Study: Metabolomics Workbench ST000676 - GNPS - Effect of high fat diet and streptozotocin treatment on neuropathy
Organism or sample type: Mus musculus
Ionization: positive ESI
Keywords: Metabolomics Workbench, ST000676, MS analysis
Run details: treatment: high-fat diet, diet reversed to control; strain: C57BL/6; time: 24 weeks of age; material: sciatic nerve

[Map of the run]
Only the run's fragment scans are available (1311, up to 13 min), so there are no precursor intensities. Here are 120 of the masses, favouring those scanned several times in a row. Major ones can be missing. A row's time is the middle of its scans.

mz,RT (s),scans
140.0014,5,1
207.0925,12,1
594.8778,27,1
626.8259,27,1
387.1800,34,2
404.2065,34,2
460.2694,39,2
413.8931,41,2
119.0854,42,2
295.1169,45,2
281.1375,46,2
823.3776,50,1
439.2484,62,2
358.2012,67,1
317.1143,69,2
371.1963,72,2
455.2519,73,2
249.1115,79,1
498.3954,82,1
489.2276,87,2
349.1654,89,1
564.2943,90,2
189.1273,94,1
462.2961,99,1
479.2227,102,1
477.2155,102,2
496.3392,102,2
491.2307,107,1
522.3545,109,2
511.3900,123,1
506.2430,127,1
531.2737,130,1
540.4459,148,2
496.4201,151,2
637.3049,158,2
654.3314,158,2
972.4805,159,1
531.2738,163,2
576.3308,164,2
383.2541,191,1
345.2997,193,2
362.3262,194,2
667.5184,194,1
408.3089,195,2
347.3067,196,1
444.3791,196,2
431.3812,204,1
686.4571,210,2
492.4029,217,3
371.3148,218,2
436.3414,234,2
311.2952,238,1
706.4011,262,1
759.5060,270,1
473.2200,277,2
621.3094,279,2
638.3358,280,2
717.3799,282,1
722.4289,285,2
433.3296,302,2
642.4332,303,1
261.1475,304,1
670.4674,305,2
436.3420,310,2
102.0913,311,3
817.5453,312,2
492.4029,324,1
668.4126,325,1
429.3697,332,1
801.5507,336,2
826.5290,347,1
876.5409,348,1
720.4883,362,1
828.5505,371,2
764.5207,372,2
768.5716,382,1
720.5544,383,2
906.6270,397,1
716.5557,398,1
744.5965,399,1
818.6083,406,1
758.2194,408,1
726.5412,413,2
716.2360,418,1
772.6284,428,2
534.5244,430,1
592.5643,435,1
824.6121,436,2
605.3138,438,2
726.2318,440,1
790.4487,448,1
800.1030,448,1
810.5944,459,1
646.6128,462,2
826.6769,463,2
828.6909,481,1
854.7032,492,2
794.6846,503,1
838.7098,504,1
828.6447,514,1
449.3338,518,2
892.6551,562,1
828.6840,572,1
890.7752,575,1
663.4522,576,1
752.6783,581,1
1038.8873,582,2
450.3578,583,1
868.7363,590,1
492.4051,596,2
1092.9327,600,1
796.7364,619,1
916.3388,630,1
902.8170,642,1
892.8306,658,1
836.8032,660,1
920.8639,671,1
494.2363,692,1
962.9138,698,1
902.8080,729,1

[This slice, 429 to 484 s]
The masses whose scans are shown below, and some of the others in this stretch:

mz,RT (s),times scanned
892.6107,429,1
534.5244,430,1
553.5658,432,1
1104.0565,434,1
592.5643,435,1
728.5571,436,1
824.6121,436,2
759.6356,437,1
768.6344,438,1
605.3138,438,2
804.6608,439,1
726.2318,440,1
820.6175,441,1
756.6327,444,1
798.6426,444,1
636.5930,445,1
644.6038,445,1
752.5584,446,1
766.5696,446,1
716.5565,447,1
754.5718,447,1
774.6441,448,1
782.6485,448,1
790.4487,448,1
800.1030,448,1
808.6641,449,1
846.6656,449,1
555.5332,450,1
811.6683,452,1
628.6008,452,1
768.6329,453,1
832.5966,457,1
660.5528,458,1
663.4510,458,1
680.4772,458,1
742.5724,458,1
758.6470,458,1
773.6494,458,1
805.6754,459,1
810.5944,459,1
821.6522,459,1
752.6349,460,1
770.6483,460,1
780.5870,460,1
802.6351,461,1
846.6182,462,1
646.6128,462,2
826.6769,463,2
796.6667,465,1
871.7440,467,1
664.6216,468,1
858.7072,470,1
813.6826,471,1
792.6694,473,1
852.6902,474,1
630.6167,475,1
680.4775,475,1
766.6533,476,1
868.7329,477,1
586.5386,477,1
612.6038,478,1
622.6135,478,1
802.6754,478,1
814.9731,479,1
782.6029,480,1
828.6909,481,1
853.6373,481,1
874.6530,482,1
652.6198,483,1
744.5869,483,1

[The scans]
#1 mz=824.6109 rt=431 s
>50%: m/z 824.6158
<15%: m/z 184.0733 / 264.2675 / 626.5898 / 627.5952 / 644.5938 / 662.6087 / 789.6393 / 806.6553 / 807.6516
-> Best ion formula, uncertain: C47H87NO8P+. Confidence 0.87.
Peak formulas, by exact mass:
824.6158 C47H87NO8P+ precursor
662.6087 C42H80NO4+
626.5898 C42H76NO2+
264.2675 C18H34N+
184.0733 C5H15NO4P+

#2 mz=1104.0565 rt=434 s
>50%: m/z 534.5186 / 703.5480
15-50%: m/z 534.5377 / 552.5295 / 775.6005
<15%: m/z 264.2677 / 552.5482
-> Best ion formula, uncertain: C70H139N2O6+. A better scan would help confirm this. Some main peaks are unassigned, so the spectrum may be mixed.

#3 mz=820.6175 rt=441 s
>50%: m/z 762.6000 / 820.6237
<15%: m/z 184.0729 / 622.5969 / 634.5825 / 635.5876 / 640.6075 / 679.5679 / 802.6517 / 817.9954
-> Best ion formula, uncertain: C48H87NO7P+. A better scan would help confirm this.

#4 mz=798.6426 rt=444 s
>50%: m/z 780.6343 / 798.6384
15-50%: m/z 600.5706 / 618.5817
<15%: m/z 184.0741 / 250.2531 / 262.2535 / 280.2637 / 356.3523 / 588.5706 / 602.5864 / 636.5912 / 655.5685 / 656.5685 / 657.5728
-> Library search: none. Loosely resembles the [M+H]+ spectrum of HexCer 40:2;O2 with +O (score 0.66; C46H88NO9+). No formula scored well. Precursor loses H2O to 780.6343, C6H12O6 to 618.5817.

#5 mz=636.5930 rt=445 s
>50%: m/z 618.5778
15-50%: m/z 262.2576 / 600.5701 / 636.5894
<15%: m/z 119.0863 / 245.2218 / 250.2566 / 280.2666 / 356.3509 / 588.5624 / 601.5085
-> Reads as inorganic or metal-containing ion. Confidence 0.80.

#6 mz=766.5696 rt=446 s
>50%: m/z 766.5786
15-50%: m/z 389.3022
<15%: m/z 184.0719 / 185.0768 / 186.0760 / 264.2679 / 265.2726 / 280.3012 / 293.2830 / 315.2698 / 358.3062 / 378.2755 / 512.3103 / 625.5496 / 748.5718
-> Ion formula C44H81NO7P+; adduct and structure open.

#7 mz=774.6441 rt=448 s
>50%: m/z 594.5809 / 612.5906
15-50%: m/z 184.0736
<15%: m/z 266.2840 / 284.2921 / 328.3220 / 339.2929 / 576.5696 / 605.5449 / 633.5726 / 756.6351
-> Probably HexCer 38:0;O3, C44H87NO9, as [M+H]+. Confidence 0.74.
Peak formulas, by exact mass:
612.5906 C38H78NO4+
594.5809 C38H76NO3+
576.5696 C38H74NO2+

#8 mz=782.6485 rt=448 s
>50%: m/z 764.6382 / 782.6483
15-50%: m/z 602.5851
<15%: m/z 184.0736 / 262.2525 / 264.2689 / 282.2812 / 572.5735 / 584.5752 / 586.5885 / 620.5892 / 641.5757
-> Ion formula C46H88NO8+; adduct and structure open. Confidence 1.00. Likely class: Sphingolipids.
Peak formulas, by exact mass:
782.6483 C46H88NO8+ precursor
764.6382 C46H86NO7+ (loss of H2O)
602.5851 C40H76NO2+
584.5752 C40H74NO+
264.2689 C18H34N+
262.2525 C18H32N+

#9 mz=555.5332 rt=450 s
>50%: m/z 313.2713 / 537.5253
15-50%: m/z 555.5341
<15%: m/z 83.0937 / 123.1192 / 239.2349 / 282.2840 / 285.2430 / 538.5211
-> Best ion formula, uncertain: C35H71O4+. Another ion of the same compound would help confirm this. Confidence 0.67.
Peak formulas, by exact mass:
555.5341 C35H71O4+ precursor
537.5253 C35H69O3+ (loss of H2O)
285.2430 C17H33O3+

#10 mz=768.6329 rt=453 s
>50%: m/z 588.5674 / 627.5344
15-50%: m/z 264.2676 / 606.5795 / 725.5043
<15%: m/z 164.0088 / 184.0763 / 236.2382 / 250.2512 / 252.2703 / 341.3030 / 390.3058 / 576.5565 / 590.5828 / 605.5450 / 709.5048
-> Ion formula C45H86NO8+; adduct and structure open. A better scan would help confirm this.

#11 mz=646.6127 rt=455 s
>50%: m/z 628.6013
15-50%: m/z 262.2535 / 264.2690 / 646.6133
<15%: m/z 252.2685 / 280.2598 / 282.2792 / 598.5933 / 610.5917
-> Ion formula C42H80NO3+; adduct and structure open. Confidence 0.99. Likely class: Sphingolipids.
Peak formulas, by exact mass:
646.6133 C42H80NO3+ precursor
628.6013 C42H78NO2+ (loss of H2O)
610.5917 C42H76NO+ (loss of 2 H2O)
264.2690 C18H34N+
262.2535 C18H32N+

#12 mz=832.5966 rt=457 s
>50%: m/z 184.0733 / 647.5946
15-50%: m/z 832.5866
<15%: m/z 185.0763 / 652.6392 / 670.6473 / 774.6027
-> Best ion formula, uncertain: C47H88KNO6P+. Another ion of the same compound would help confirm this. Confidence 0.72.
Peak formulas, by exact mass:
670.6473 C45H84NO2+
652.6392 C45H82NO+

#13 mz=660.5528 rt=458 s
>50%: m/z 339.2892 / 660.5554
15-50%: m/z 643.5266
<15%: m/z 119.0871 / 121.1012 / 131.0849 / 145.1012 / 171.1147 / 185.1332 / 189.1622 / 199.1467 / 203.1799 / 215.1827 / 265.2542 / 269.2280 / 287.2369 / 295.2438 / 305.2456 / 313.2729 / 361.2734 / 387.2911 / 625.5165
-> [M+NH4]+ of DG 38:5, C41H70O5 (rule-based lipid annotation).
Peak formulas, by exact mass:
660.5554 C41H74NO5+ precursor
643.5266 C41H71O5+ (loss of NH3)
625.5165 C41H69O4+ (loss of H2O + NH3)
387.2911 C25H39O3+
361.2734 C23H37O3+
339.2892 C21H39O3+
313.2729 C19H37O3+
287.2369 C20H31O+
269.2280 C20H29+
203.1799 C15H23+

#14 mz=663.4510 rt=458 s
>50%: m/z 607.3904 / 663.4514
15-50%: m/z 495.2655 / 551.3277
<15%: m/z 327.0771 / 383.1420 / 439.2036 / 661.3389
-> Putatively Tris(2,4-di-tert-butylphenyl)phosphate (C42H63O4P, [M+H]+): CC(C)(C)c1ccc(OP(=O)(Oc2ccc(C(C)(C)C)cc2C(C)(C)C)Oc2ccc(C(C)(C)C)cc2C(C)(C)C)c(C(C)(C)C)c1. Compound class: Organic acids and derivatives > Organic phosphoric acids and derivatives.
Peak formulas, by exact mass:
663.4514 C42H64O4P+ precursor
607.3904 C38H56O4P+ (loss of C4H8)
551.3277 C34H48O4P+
495.2655 C30H40O4P+
439.2036 C26H32O4P+
383.1420 C22H24O4P+

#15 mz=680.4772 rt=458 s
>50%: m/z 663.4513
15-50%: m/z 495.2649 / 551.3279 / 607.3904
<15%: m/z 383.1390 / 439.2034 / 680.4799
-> Comes out with scan 14, and the two masses fit one molecule, C42H63O4P, as [M+H]+ there and [M+NH4]+ here. [M+NH4]+ of C42H63O4P; best candidate, uncertain: Tris(2,4-di-tert-butylphenyl)phosphate, CC(C)(C)c1ccc(OP(=O)(Oc2ccc(C(C)(C)C)cc2C(C)(C)C)Oc2ccc(C(C)(C)C)cc2C(C)(C)C)c(C(C)(C)C)c1. Confidence 0.61. Likely class: Organic phosphoric acids and derivatives.
Peak formulas, by exact mass:
680.4799 C42H67NO4P+ precursor
663.4513 C42H64O4P+ (loss of NH3)
607.3904 C38H56O4P+ (loss of C4H11N)
551.3279 C34H48O4P+
495.2649 C30H40O4P+
439.2034 C26H32O4P+
Candidates for C42H63O4P [M+NH4]+, with the chance of each:
Tris(2,4-di-tert-butylphenyl)phosphate, CC(C)(C)c1ccc(OP(=O)(Oc2ccc(C(C)(C)C)cc2C(C)(C)C)Oc2ccc(C(C)(C)C)cc2C(C)(C)C)c(C(C)(C)C)c1: 0.61
tris(3,5-ditert-butylphenyl) phosphate, CC(C)(C)c1cc(OP(=O)(Oc2cc(C(C)(C)C)cc(C(C)(C)C)c2)Oc2cc(C(C)(C)C)cc(C(C)(C)C)c2)cc(C(C)(C)C)c1: 0.04
not listed: 0.35

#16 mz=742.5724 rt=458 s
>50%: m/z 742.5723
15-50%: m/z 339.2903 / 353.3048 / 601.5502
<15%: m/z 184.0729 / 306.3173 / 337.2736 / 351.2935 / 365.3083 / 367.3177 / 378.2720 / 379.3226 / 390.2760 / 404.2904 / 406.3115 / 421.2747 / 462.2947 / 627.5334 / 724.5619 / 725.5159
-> Ion formula C42H81NO7P+; adduct and structure open. Confidence 0.98.
Peak formulas, by exact mass:
742.5723 C42H81NO7P+ precursor
724.5619 C42H79NO6P+ (loss of H2O)
627.5334 C41H71O4+
404.2904 C21H43NO4P+
390.2760 C20H41NO4P+
365.3083 C26H39N+•
353.3048 C22H41O3+
339.2903 C21H39O3+
337.2736 C21H37O3+
184.0729 C5H15NO4P+

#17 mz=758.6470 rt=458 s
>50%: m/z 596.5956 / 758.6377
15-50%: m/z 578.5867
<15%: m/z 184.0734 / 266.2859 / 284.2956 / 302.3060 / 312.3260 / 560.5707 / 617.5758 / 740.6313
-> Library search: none. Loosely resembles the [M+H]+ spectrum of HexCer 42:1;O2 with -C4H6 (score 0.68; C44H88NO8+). No formula scored well. Precursor loses C6H10O5 to 596.5956, C6H12O6 to 578.5867.

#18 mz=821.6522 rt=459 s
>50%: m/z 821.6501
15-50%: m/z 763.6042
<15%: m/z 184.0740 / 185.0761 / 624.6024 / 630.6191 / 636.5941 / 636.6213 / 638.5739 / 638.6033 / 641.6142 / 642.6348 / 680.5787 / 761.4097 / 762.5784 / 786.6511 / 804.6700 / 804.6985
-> Probably SM 41:2;O2, C46H91N2O6P, as [M+Na]+. Confidence 0.85.
Peak formulas, by exact mass:
821.6501 C46H91N2NaO6P+ precursor
763.6042 C43H85N2NaO5P+ (loss of C3H6O)
762.5784 C43H82NNaO6P+ (loss of C3H9N)

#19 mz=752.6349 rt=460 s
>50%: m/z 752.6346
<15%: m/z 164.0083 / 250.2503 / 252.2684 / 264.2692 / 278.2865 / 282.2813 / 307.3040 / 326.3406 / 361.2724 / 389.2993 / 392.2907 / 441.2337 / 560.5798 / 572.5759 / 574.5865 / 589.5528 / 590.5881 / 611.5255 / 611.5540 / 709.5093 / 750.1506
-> Best ion formula, uncertain: C45H86NO7+. Another ion of the same compound would help confirm this. Confidence 0.68.
Peak formulas, by exact mass:
752.6346 C45H86NO7+ precursor
611.5255 C37H71O6+
590.5881 C39H76NO2+
589.5528 C39H73O3+
572.5759 C39H74NO+
560.5798 C38H74NO+
392.2907 C24H40O4+•
361.2724 C23H37O3+
326.3406 C21H44NO+
264.2692 C18H34N+
252.2684 C17H34N+

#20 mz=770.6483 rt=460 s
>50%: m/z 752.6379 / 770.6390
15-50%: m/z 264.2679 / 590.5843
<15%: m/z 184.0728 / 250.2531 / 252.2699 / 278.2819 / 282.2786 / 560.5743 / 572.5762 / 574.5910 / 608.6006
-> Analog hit: HexCer 35:1;O2 | [M+H]+ | delta +56.0626 | +C4H8. That gives C45H87NO8 ([M+H]+). The formula is firmer than the structure.
Peak formulas, by exact mass:
752.6379 C45H86NO7+ (loss of H2O)
590.5843 C39H76NO2+
574.5910 C39H76NO+
572.5762 C39H74NO+
560.5743 C38H74NO+
282.2786 C18H36NO+
264.2679 C18H34N+
252.2699 C17H34N+

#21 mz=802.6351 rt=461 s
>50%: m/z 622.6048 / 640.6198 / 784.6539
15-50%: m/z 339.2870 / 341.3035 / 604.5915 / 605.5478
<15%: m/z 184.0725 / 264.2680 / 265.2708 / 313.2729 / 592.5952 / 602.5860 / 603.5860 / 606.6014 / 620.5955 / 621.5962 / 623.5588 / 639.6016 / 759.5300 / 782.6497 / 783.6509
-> Best ion formula, uncertain: C45H89NO8P+. Confidence 0.54.
Peak formulas, by exact mass:
640.6198 C40H82NO4+
623.5588 C39H75O5+
621.5962 C44H77O+
620.5955 C40H78NO3+
605.5478 C39H73O4+
341.3035 C21H41O3+
264.2680 C18H34N+
184.0725 C5H15NO4P+

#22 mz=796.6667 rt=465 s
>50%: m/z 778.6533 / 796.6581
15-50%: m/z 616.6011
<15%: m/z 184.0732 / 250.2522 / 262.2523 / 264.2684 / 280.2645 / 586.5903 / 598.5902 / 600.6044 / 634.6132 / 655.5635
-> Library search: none. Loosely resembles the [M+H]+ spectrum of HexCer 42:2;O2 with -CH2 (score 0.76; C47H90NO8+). No formula scored well.

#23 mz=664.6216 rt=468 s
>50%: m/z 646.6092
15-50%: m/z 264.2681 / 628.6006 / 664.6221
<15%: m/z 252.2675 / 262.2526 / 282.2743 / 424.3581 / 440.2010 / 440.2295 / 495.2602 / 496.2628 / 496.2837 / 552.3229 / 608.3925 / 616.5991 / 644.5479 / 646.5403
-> Tentatively the lipid Cer 42:2;O3 (C42H81NO4, [M+H]+). Confidence 0.63.
Peak formulas, by exact mass:
664.6221 C42H82NO4+ precursor
646.6092 C42H80NO3+ (loss of H2O)
628.6006 C42H78NO2+ (loss of 2 H2O)
616.5991 C41H78NO2+ (loss of CH4O2)
264.2681 C18H34N+
252.2675 C17H34N+

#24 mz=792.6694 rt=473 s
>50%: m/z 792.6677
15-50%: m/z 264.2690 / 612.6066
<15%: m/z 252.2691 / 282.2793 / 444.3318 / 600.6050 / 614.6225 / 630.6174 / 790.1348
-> Tentatively the lipid HexCer 42:2;O2 (C48H91NO8, [M+H-H2O]+). Confidence 0.60.
Peak formulas, by exact mass:
792.6677 C48H90NO7+ precursor
630.6174 C42H80NO2+
614.6225 C42H80NO+
612.6066 C42H78NO+
600.6050 C41H78NO+
282.2793 C18H36NO+
264.2690 C18H34N+
252.2691 C17H34N+

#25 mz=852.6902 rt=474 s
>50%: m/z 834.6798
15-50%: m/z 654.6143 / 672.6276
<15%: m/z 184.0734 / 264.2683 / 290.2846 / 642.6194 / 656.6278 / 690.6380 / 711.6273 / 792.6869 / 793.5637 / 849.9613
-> C50H94NO9+; most likely C50H93NO9 as [M+H]+. No structure assigned. Confidence 0.97.
Peak formulas, by exact mass:
834.6798 C50H92NO8+ (loss of H2O)
711.6273 C47H83O4+
672.6276 C44H82NO3+
642.6194 C43H80NO2+
264.2683 C18H34N+

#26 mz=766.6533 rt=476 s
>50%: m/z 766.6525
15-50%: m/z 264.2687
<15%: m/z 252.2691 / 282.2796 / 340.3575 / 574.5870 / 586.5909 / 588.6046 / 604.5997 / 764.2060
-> Ion formula C46H88NO7+; adduct and structure open. Confidence 0.96.
Peak formulas, by exact mass:
766.6525 C46H88NO7+ precursor
604.5997 C40H78NO2+
588.6046 C40H78NO+
586.5909 C40H76NO+
340.3575 C22H46NO+
282.2796 C18H36NO+
264.2687 C18H34N+
252.2691 C17H34N+

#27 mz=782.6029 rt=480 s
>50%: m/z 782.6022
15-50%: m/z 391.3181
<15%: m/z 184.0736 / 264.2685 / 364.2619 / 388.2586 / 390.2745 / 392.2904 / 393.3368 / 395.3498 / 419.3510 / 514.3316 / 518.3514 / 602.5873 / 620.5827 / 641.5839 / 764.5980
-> Ion formula C45H85NO7P+; adduct and structure open. Confidence 0.99. Likely class: Glycerophospholipids.
Peak formulas, by exact mass:
782.6022 C45H85NO7P+ precursor
764.5980 C45H83NO6P+ (loss of H2O)
641.5839 C43H77O3+
602.5873 C40H76NO2+
514.3316 C27H49NO6P+
419.3510 C27H47O3+
395.3498 C25H47O3+
393.3368 C25H45O3+
392.2904 C20H43NO4P+
390.2745 C20H41NO4P+
388.2586 C24H36O4+•
264.2685 C18H34N+
184.0736 C5H15NO4P+

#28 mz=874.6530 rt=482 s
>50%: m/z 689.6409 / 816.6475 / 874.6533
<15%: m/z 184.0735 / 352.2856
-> C48H93NO10P+; most likely C48H92NO10P as [M+H]+. No structure assigned. Confidence 1.00.
Peak formulas, by exact mass:
874.6533 C48H93NO10P+ precursor
816.6475 C46H91NO8P+ (loss of C2H2O2)
689.6409 C45H85O4+
184.0735 C5H15NO4P+

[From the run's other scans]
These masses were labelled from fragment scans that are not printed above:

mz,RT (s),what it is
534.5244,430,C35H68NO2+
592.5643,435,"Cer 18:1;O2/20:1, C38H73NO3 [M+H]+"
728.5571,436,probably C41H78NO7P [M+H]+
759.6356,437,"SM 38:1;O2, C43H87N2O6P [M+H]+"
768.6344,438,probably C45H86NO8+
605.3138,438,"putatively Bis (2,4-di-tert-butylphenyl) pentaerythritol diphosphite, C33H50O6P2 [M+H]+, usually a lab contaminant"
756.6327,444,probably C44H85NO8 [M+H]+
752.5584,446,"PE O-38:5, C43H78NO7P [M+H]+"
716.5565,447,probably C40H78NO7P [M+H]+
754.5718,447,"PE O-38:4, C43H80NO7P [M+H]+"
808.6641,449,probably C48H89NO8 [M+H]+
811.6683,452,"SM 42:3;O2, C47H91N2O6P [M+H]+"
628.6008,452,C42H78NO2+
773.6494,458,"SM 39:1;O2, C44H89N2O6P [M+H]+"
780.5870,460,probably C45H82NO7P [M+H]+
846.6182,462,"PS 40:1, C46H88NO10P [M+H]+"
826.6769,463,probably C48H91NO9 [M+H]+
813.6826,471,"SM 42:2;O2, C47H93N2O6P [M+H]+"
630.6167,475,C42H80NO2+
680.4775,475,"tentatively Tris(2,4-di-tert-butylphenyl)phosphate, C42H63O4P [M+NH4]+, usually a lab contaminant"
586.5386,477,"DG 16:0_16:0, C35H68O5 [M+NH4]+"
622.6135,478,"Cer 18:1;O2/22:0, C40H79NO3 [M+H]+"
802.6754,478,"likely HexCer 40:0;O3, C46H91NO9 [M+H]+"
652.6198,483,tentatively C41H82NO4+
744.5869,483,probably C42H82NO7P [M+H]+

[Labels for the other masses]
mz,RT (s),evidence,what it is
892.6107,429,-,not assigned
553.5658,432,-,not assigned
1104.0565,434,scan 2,tentatively C70H139N2O6+ (the spectrum may be mixed)
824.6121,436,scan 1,tentatively C47H87NO8P+
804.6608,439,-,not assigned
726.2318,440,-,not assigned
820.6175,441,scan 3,tentatively C48H87NO7P+
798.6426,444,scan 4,not assigned
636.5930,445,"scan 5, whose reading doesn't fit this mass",not assigned
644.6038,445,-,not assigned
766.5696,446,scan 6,probably C44H81NO7P+
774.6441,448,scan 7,"likely HexCer 38:0;O3, C44H87NO9 [M+H]+"
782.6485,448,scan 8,C46H88NO8+
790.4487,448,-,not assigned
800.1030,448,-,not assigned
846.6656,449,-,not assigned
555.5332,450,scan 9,tentatively C35H71O4+
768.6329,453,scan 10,probably C45H86NO8+
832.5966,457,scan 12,tentatively C47H88KNO6P+
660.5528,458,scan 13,"DG 38:5, C41H70O5 [M+NH4]+"
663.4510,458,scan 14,"putatively Tris(2,4-di-tert-butylphenyl)phosphate, C42H63O4P [M+H]+, usually a lab contaminant"
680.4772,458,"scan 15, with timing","probably [M+NH4]+ of the molecule that gives 663.4510 (putatively Tris(2,4-di-tert-butylphenyl)phosphate), usually a lab contaminant"
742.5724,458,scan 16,C42H81NO7P+
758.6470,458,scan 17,not assigned
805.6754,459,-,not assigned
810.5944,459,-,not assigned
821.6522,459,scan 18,"likely SM 41:2;O2, C46H91N2O6P [M+Na]+"
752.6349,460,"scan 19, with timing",probably [M+H-H2O]+ of the molecule that gives 770.6483 (C45H87NO8)
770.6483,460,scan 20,probably C45H87NO8 [M+H]+
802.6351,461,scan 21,tentatively C45H89NO8P+
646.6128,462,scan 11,C42H80NO3+
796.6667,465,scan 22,not assigned
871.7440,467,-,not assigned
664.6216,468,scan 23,"tentatively Cer 42:2;O3, C42H81NO4 [M+H]+"
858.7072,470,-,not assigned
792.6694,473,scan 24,"tentatively HexCer 42:2;O2, C48H91NO8 [M+H-H2O]+"
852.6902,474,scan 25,probably C50H93NO9 [M+H]+
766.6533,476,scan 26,C46H88NO7+
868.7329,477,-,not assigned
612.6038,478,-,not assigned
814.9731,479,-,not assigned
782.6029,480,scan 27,C45H85NO7P+
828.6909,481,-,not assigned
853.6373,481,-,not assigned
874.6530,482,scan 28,probably C48H92NO10P [M+H]+

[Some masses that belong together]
- At 458 s, 2 masses probably come from one molecule, putatively Tris(2,4-di-tert-butylphenyl)phosphate (C42H63O4P), usually a lab contaminant: 663.4510 [M+H]+ and 680.4772 [M+NH4]+.
- At 460 s, 2 masses probably come from one molecule, C45H87NO8: 770.6483 [M+H]+ and 752.6349 [M+H-H2O]+.